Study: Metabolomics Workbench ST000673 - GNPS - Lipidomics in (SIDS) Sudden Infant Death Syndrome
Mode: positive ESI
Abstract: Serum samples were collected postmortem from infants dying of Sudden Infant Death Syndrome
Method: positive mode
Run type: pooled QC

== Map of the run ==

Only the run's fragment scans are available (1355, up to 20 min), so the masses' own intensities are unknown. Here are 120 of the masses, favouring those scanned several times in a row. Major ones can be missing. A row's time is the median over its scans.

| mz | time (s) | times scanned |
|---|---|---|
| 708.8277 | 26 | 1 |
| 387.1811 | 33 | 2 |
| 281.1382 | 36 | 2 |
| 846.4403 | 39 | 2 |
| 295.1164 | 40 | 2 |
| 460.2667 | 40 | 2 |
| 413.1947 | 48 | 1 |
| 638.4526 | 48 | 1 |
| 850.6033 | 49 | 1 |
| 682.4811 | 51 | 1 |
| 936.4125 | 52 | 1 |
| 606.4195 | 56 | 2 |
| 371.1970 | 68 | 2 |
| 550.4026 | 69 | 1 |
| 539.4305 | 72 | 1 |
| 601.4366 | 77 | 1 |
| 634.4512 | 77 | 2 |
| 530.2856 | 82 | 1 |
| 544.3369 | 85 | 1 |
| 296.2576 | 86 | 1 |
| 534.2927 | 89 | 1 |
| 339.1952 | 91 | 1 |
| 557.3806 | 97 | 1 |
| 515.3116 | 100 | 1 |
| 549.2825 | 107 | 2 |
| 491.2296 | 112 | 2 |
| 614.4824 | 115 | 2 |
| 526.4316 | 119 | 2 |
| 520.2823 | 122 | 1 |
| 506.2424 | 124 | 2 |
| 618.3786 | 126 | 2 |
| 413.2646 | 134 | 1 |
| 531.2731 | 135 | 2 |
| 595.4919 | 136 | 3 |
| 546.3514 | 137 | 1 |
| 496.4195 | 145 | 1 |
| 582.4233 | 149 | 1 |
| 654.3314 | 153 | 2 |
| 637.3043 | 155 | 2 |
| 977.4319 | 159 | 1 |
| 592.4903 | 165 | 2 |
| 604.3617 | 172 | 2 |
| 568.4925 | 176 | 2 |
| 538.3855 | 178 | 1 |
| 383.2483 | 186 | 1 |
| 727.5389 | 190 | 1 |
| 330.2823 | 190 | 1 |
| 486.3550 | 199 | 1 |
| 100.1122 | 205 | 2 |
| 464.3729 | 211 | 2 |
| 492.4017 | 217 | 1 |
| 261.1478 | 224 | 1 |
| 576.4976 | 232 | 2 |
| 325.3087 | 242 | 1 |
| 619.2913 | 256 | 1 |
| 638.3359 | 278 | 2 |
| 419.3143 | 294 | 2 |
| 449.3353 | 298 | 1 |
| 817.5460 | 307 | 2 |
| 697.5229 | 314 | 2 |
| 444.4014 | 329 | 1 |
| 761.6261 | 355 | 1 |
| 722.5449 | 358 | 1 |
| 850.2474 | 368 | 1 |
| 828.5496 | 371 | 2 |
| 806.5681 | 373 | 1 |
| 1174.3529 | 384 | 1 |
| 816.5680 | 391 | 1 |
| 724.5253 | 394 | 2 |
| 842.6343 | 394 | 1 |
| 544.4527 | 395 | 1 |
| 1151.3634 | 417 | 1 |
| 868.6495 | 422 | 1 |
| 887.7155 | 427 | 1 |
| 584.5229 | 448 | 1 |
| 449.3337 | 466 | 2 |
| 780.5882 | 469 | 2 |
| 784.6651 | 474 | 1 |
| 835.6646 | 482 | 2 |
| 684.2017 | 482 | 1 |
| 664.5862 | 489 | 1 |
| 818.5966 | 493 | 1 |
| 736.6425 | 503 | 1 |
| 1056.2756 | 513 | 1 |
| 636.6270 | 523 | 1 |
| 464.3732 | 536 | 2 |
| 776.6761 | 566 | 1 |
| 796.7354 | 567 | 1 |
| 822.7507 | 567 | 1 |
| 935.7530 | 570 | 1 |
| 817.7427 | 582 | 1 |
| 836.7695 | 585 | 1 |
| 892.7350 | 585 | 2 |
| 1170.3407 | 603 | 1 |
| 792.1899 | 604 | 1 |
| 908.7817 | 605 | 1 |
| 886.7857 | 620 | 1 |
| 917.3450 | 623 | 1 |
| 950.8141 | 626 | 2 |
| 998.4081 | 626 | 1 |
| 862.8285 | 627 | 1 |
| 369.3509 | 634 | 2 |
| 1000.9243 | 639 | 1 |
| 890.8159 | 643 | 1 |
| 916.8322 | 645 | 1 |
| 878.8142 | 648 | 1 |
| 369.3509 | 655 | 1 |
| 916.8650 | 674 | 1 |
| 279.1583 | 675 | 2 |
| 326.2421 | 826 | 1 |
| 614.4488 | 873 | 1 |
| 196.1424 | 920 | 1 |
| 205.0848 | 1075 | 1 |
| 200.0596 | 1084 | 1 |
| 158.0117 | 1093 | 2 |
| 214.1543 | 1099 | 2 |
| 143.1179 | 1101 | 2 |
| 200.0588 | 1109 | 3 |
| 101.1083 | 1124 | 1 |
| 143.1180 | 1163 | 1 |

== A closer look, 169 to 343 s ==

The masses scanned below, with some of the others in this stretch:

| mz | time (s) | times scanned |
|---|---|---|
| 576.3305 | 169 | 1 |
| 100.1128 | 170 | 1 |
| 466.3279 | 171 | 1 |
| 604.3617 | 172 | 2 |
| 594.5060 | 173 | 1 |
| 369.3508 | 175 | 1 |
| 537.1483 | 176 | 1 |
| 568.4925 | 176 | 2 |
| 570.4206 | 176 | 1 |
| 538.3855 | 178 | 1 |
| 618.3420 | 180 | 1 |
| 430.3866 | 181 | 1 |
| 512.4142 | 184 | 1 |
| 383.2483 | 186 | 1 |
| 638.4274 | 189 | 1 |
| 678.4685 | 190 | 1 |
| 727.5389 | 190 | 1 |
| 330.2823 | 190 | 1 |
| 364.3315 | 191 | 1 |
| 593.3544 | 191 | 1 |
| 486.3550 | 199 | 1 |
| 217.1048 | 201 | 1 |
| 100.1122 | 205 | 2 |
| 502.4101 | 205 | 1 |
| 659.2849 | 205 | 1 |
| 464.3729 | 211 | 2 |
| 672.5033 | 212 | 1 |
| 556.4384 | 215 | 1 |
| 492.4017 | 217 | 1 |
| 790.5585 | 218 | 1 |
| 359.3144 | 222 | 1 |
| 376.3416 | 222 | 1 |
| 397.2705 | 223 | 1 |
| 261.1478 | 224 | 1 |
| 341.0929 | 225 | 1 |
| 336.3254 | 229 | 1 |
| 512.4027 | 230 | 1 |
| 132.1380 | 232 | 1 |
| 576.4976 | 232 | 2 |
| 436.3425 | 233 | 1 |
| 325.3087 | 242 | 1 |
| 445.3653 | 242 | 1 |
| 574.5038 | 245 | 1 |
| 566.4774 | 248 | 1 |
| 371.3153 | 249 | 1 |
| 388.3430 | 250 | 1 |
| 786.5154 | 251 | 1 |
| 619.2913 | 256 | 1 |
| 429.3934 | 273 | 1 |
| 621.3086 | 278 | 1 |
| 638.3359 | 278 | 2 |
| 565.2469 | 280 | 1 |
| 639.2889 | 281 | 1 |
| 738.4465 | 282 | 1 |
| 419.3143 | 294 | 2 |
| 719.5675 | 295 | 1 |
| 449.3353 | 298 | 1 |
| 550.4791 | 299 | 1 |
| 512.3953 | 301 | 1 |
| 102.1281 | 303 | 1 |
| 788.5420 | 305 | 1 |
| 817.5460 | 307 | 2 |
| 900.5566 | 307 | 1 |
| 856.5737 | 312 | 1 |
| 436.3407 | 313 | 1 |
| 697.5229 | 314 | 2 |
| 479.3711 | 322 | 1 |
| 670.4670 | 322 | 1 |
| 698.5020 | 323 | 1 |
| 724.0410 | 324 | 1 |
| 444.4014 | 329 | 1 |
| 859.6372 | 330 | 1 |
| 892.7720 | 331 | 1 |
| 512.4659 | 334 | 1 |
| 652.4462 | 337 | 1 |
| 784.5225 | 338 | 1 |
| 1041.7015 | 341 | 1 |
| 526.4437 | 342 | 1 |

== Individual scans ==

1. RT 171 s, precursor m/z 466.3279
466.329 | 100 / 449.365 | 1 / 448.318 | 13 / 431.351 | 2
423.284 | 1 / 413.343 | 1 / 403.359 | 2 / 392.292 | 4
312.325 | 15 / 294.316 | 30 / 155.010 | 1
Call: Ion C23H49NO6P+, likely [M+H]+ of C23H48NO6P; structure open. Confidence 0.98.
Peaks: 294.316 = C20H40N+ | 312.325 = C20H42NO+ | 392.292 = C20H43NO4P+ | 448.318 = C23H47NO5P+ | 466.329 = C23H49NO6P+ (precursor)

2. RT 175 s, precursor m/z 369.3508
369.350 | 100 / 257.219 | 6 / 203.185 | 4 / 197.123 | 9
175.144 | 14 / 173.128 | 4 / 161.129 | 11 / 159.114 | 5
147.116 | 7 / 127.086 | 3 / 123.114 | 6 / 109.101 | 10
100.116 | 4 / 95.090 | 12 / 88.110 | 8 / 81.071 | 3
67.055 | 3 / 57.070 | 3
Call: The ion is C27H45+.

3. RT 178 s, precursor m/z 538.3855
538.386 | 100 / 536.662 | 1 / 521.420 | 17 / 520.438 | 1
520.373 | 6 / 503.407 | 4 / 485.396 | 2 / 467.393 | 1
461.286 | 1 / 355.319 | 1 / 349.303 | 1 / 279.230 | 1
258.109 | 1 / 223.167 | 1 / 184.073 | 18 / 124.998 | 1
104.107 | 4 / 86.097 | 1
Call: LPC 19:0, C27H56NO7P, [M+H]+; lysophosphatidylcholine by its class-specific fragments. Branching and the place of the chain on the backbone are not determined.
Peaks: 86.097 = C5H12N+ | 104.107 = C5H14NO+ | 184.073 = C5H15NO4P+ | 279.230 = C18H31O2+ | 355.319 = C22H43O3+ | 520.373 = C27H55NO6P+ | 538.386 = C27H57NO7P+ (precursor)

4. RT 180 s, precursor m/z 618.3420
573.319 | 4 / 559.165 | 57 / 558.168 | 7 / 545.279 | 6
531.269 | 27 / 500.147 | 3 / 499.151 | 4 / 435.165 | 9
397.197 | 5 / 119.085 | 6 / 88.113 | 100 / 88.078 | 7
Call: Small ions: 119.085 C9H11+, 88.113 C5H14N+.

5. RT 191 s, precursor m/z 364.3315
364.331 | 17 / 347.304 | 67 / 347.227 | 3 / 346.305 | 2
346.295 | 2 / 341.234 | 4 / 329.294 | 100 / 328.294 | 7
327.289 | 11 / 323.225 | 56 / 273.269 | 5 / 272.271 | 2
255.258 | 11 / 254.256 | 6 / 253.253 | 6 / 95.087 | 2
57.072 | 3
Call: Tentative composition C20H44NO4+. What was isolated is the M+2 isotope of that ion. Confidence 0.55.

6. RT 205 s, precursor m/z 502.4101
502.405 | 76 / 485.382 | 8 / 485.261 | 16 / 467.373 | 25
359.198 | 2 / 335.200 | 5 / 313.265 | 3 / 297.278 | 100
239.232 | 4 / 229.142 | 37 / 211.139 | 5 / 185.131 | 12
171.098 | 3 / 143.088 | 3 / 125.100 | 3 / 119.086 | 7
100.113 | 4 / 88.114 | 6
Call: Losses from the precursor: H2O + NH3 to 467.373. Small ions: 119.086 C9H11+.

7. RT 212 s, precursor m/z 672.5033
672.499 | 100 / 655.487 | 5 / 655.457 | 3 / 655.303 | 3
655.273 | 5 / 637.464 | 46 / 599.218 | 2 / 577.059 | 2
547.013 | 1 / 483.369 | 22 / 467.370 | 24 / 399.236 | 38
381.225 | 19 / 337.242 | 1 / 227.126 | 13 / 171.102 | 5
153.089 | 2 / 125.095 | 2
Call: Tentative composition C37H70NO9+.
Peaks: 171.102 = C9H15O3+ | 399.236 = C21H35O7+ | 467.370 = C28H51O5+ | 483.369 = C28H51O6+ | 637.464 = C37H65O8+ | 672.499 = C37H70NO9+ (precursor)

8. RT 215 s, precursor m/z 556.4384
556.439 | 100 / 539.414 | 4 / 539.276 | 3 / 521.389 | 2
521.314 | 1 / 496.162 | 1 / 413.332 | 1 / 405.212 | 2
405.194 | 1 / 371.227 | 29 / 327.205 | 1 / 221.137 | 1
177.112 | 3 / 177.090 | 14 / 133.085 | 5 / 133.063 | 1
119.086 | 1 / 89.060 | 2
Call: Losses from the precursor: NH3 to 539.414. Small ions: 89.060 C4H9O2+. Tentative formulas, best first: C32H62NO4S+, score 0.12.

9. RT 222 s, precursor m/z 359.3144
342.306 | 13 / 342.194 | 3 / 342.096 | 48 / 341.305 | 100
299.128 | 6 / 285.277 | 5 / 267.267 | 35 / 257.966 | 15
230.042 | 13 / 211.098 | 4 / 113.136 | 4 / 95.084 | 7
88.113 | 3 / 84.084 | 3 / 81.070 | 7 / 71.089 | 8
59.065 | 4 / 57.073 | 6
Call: Tentatively the lipid MG 18:0 (C21H42O4, [M+H]+). A better scan would help confirm this. Confidence 0.60.
Peaks: 81.070 = C6H9+ | 267.267 = C18H35O+ | 285.277 = C18H37O2+ | 341.305 = C21H41O3+

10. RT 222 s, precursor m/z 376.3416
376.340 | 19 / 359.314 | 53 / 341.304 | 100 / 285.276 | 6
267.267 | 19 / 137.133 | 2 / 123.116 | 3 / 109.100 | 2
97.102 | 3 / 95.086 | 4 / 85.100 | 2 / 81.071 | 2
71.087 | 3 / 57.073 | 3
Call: Appears at about the same time as scan 9, and together they fit one molecule, C21H42O4, as [M+H]+ there and [M+NH4]+ here. So this ion is probably C21H46NO4+.
Peaks: 95.086 = C7H11+ | 267.267 = C18H35O+ | 341.304 = C21H41O3+ | 359.314 = C21H43O4+ | 376.340 = C21H46NO4+ (precursor)

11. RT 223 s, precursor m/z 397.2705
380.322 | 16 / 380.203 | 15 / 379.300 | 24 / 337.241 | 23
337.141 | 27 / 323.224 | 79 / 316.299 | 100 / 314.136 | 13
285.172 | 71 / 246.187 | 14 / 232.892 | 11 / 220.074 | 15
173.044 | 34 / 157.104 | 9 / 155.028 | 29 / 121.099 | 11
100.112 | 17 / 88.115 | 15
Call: Appears at about the same time as scan 9, and the two masses fit one molecule, C21H42O4, as [M+H]+ there and [M+K]+ here. So this ion is probably C21H42KO4+.

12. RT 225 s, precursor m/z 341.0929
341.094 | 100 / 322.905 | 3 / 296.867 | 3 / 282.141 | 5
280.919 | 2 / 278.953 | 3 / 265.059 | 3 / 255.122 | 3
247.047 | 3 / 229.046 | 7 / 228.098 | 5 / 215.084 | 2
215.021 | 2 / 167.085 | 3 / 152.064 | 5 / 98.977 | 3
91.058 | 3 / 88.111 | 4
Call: The ion is C19H18O4P+.

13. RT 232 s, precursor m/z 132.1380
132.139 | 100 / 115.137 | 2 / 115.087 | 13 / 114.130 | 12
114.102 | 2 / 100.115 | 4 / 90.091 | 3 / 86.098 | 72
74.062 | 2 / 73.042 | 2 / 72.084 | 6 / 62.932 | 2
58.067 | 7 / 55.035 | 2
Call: Tentative composition C7H18NO+. The call may need more than this one scan.

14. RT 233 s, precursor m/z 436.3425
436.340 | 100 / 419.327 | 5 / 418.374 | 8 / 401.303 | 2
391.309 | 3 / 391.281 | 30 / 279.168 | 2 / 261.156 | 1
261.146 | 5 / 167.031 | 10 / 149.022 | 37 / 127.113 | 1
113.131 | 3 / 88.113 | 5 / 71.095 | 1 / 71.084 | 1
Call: Tentative composition C26H46NO4+. The call may need more than this one scan.

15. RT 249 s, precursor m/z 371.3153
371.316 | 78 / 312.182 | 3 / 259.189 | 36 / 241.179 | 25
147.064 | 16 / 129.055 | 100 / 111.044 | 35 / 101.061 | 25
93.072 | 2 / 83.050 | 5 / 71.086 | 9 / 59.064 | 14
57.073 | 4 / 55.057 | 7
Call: Neutral formula C22H42O4 ([M+H]+); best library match Di(2-ethylhexyl) adipate, SMILES O=C(CCCCC(=O)OCC(CC)CCCC)OCC(CC)CCCC.
Peaks: 71.086 = C5H11+ | 83.050 = C5H7O+ | 111.044 = C6H7O2+ | 129.055 = C6H9O3+ | 147.064 = C6H11O4+ | 241.179 = C14H25O3+ (*C(=O)CCCCC(=O)OCC(CC)CCCC) | 371.316 = C22H43O4+ (precursor)

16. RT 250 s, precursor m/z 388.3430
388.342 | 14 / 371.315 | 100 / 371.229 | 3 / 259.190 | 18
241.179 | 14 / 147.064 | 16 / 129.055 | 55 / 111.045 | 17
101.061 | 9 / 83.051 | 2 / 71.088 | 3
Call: Appears at about the same time as scan 15, and the two masses fit one molecule, C22H42O4, as [M+H]+ there and [M+NH4]+ here. Likely Di(2-ethylhexyl) adipate, CCCCC(CC)COC(=O)CCCCC(=O)OCC(CC)CCCC (C22H42O4, [M+NH4]+). Confidence 0.85.
Ranked candidates for C22H42O4 [M+NH4]+: Di(2-ethylhexyl) adipate, CCCCC(CC)COC(=O)CCCCC(=O)OCC(CC)CCCC, p=0.85 | Dioctyl adipate, CCCCCCCCOC(=O)CCCCC(=O)OCCCCCCCC, p=0.07 | none of these, p=0.08
Peaks: 111.045 = C6H7O2+ | 129.055 = C6H9O3+ | 147.064 = C6H11O4+ | 259.190 = C14H27O4+ (*OC(=O)CCCCC(=O)OCC(CC)CCCC) | 371.315 = C22H43O4+ | 388.342 = C22H46NO4+ (precursor)

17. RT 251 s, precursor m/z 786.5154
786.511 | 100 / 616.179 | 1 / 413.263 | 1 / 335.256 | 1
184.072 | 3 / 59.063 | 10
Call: Tentative composition C46H68N5O6+. Another ion of the same compound would help confirm this.

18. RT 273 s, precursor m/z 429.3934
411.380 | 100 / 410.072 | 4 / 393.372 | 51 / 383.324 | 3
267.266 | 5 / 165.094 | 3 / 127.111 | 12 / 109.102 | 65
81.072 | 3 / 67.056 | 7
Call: The ion is C26H53O4+. Another ion of the same compound would help confirm this. Confidence 0.95.
Peaks: 109.102 = C8H13+ | 127.111 = C8H15O+ | 267.266 = C18H35O+ | 393.372 = C26H49O2+

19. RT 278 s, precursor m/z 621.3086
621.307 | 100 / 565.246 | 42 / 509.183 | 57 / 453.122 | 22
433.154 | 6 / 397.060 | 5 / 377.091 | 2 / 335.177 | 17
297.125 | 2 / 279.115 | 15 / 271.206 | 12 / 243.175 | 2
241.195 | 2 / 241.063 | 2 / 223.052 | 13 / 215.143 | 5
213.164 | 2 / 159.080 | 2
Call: Ion C33H51O7P2+, likely [M+H]+ of C33H50O7P2; structure open. Confidence 0.95.
Peaks: 215.143 = C15H19O+ | 223.052 = C11H12O3P+ | 271.206 = C19H27O+ | 279.115 = C15H20O3P+ | 297.125 = C15H22O4P+ | 397.060 = C17H19O7P2+ | 433.154 = C19H31O7P2+ | 453.122 = C21H27O7P2+ | 509.183 = C25H35O7P2+ | 565.246 = C29H43O7P2+ | 621.307 = C33H51O7P2+ (precursor)

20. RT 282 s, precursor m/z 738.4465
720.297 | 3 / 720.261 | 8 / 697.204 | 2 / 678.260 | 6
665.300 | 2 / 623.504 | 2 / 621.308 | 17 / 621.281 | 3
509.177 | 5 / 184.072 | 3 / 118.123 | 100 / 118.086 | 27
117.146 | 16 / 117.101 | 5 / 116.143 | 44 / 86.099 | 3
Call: Small ions: 118.123 C6H16NO+, 118.086 C5H12NO2+, 117.101 C5H13N2O+, 116.143 C7H18N+.

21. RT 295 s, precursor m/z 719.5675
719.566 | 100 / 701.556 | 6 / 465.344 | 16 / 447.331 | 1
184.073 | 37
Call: Ion C39H80N2O7P+, likely [M+H]+ of C39H79N2O7P; structure open. Confidence 0.92.
Peaks: 184.073 = C5H15NO4P+ | 465.344 = C23H50N2O5P+ | 701.556 = C39H78N2O6P+ | 719.566 = C39H80N2O7P+ (precursor)

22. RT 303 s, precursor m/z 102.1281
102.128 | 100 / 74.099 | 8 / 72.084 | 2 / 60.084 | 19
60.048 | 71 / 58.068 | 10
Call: Tentative composition C6H16N+.

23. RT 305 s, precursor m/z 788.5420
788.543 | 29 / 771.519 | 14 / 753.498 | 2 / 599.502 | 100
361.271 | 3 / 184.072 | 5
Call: PG 36:4, C42H75O10P, [M+NH4]+; phosphatidylglycerol (or its isomer BMP) by its class-specific fragments.
Peaks: 599.502 = C39H67O4+ | 771.519 = C42H76O10P+ | 788.543 = C42H79NO10P+ (precursor)

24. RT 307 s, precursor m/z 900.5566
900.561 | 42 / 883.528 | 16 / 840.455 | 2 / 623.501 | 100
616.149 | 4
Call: Level 3: PI 38:6 | C47H79O13P | [M+NH4]+.
Peaks: 883.528 = C47H80O13P+ | 900.561 = C47H83NO13P+ (precursor)

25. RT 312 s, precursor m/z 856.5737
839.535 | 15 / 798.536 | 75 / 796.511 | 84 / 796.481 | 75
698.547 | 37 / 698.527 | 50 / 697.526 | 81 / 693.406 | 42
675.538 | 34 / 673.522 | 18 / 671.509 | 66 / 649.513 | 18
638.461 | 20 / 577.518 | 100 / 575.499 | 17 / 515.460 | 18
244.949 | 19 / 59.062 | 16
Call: Tentatively the lipid Hex2Cer 32:1;O2 (C44H83NO13, [M+Na]+). Another ion of the same compound would help confirm this. Confidence 0.51.
Peaks: 675.538 = C38H75O9+

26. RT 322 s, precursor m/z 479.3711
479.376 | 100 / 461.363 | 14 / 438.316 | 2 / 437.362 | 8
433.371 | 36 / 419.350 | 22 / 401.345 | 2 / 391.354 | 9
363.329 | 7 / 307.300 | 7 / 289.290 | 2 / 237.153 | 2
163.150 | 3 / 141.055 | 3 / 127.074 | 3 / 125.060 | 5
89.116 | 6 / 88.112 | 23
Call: Losses from the precursor: H2O to 461.363, C2H2O to 437.362, C2H4O2 to 419.350. Small ions: 141.055 C7H9O3+, 125.060 C7H9O2+, 88.112 C5H14N+.

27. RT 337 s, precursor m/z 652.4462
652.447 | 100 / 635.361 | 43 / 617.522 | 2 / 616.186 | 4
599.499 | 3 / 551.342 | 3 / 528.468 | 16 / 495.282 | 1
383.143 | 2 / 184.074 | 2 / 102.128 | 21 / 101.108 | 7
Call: Small ions: 102.128 C6H16N+, 101.108 C5H13N2+.

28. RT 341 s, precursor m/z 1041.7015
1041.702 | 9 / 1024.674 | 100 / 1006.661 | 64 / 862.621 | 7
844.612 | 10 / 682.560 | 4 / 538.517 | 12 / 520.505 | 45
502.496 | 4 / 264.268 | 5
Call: Ion C52H101N2O18+, likely [M+NH4]+ of C52H97NO18; structure open. Confidence 0.98.
Peaks: 264.268 = C18H34N+ | 502.496 = C34H64NO+ | 682.560 = C40H76NO7+ | 844.612 = C46H86NO12+ | 862.621 = C46H88NO13+ | 1006.661 = C52H96NO17+ | 1024.674 = C52H98NO18+ | 1041.702 = C52H101N2O18+ (precursor)

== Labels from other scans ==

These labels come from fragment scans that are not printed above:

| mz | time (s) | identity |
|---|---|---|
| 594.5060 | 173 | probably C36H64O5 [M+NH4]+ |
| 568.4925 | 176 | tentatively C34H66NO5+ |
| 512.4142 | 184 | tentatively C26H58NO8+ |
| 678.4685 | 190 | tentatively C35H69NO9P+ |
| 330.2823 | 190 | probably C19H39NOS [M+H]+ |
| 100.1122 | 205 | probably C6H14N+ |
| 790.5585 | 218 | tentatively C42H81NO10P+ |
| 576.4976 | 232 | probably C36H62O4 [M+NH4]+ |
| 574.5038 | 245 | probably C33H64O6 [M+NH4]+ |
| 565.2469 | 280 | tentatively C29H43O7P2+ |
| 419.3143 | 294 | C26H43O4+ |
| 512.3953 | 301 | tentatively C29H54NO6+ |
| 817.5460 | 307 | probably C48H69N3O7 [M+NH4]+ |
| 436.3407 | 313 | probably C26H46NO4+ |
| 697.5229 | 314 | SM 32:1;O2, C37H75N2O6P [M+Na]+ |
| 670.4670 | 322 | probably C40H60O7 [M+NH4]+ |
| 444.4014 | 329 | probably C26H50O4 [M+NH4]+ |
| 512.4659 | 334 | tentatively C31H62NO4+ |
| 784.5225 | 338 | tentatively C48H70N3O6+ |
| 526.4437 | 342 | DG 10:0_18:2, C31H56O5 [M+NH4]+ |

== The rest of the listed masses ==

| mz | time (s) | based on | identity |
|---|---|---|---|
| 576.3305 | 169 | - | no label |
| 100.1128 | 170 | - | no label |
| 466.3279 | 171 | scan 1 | probably C23H48NO6P [M+H]+ |
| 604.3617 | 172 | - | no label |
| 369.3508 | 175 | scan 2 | probably C27H45+ |
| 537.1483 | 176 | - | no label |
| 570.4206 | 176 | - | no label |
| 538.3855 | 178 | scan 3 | LPC 19:0, C27H56NO7P [M+H]+ |
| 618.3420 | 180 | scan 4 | no label |
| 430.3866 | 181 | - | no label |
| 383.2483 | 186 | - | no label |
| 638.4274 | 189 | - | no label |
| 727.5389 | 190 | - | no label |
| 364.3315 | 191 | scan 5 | perhaps an isotope peak of C20H44NO4+ |
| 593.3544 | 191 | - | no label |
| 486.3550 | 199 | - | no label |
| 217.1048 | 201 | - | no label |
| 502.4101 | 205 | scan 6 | no label |
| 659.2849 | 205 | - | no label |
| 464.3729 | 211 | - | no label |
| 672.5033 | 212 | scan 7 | tentatively C37H70NO9+ |
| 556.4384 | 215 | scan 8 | no label |
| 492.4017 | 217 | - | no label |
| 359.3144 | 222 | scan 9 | tentatively MG 18:0, C21H42O4 [M+H]+ |
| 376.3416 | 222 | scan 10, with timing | probably [M+NH4]+ of the molecule that gives 359.3144 (tentatively MG 18:0) |
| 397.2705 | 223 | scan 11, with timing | probably [M+K]+ of the molecule that gives 359.3144 (tentatively MG 18:0) |
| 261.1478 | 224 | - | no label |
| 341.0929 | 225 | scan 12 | probably C19H18O4P+ |
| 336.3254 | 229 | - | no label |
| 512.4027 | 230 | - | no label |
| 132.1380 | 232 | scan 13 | tentatively C7H18NO+ |
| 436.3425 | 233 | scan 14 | tentatively C26H46NO4+ |
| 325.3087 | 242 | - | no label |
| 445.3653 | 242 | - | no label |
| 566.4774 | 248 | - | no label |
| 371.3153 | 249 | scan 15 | putatively Di(2-ethylhexyl) adipate, C22H42O4 [M+H]+, usually a lab contaminant |
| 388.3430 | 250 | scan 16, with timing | probably [M+NH4]+ of the molecule that gives 371.3153 (putatively Di(2-ethylhexyl) adipate), usually a lab contaminant |
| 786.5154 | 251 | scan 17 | tentatively C46H68N5O6+ |
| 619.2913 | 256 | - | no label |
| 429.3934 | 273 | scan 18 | probably C26H53O4+ |
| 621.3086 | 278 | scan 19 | probably C33H50O7P2 [M+H]+ |
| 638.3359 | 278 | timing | probably [M+NH4]+ of the molecule that gives 621.3086 (C33H50O7P2) |
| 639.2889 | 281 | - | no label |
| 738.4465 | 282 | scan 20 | no label |
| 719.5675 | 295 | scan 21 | probably C39H79N2O7P [M+H]+ |
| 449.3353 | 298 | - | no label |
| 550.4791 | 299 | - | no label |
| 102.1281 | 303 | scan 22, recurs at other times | tentatively C6H16N+ (perhaps background, or a peak's tail) |
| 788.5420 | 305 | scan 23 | PG 36:4 or its isomer BMP, C42H75O10P [M+NH4]+ |
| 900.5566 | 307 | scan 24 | PI 38:6, C47H79O13P [M+NH4]+ |
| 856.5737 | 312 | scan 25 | tentatively Hex2Cer 32:1;O2, C44H83NO13 [M+Na]+ |
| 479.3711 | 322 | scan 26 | no label |
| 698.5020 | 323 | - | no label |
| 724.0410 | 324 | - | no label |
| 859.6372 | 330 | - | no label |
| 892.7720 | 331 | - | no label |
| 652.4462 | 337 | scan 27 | no label |
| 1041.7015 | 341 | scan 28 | probably C52H97NO18 [M+NH4]+ |

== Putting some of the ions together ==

- At 222 s, 3 masses probably come from one molecule, tentatively MG 18:0 (C21H42O4): 359.3144 [M+H]+, 376.3416 [M+NH4]+ and 397.2705 [M+K]+.
- At 249 s, 2 masses probably come from one molecule, putatively Di(2-ethylhexyl) adipate (C22H42O4), usually a lab contaminant: 371.3153 [M+H]+ and 388.3430 [M+NH4]+.
- At 278 s, 2 masses probably come from one molecule, C33H50O7P2: 621.3086 [M+H]+ and 638.3359 [M+NH4]+.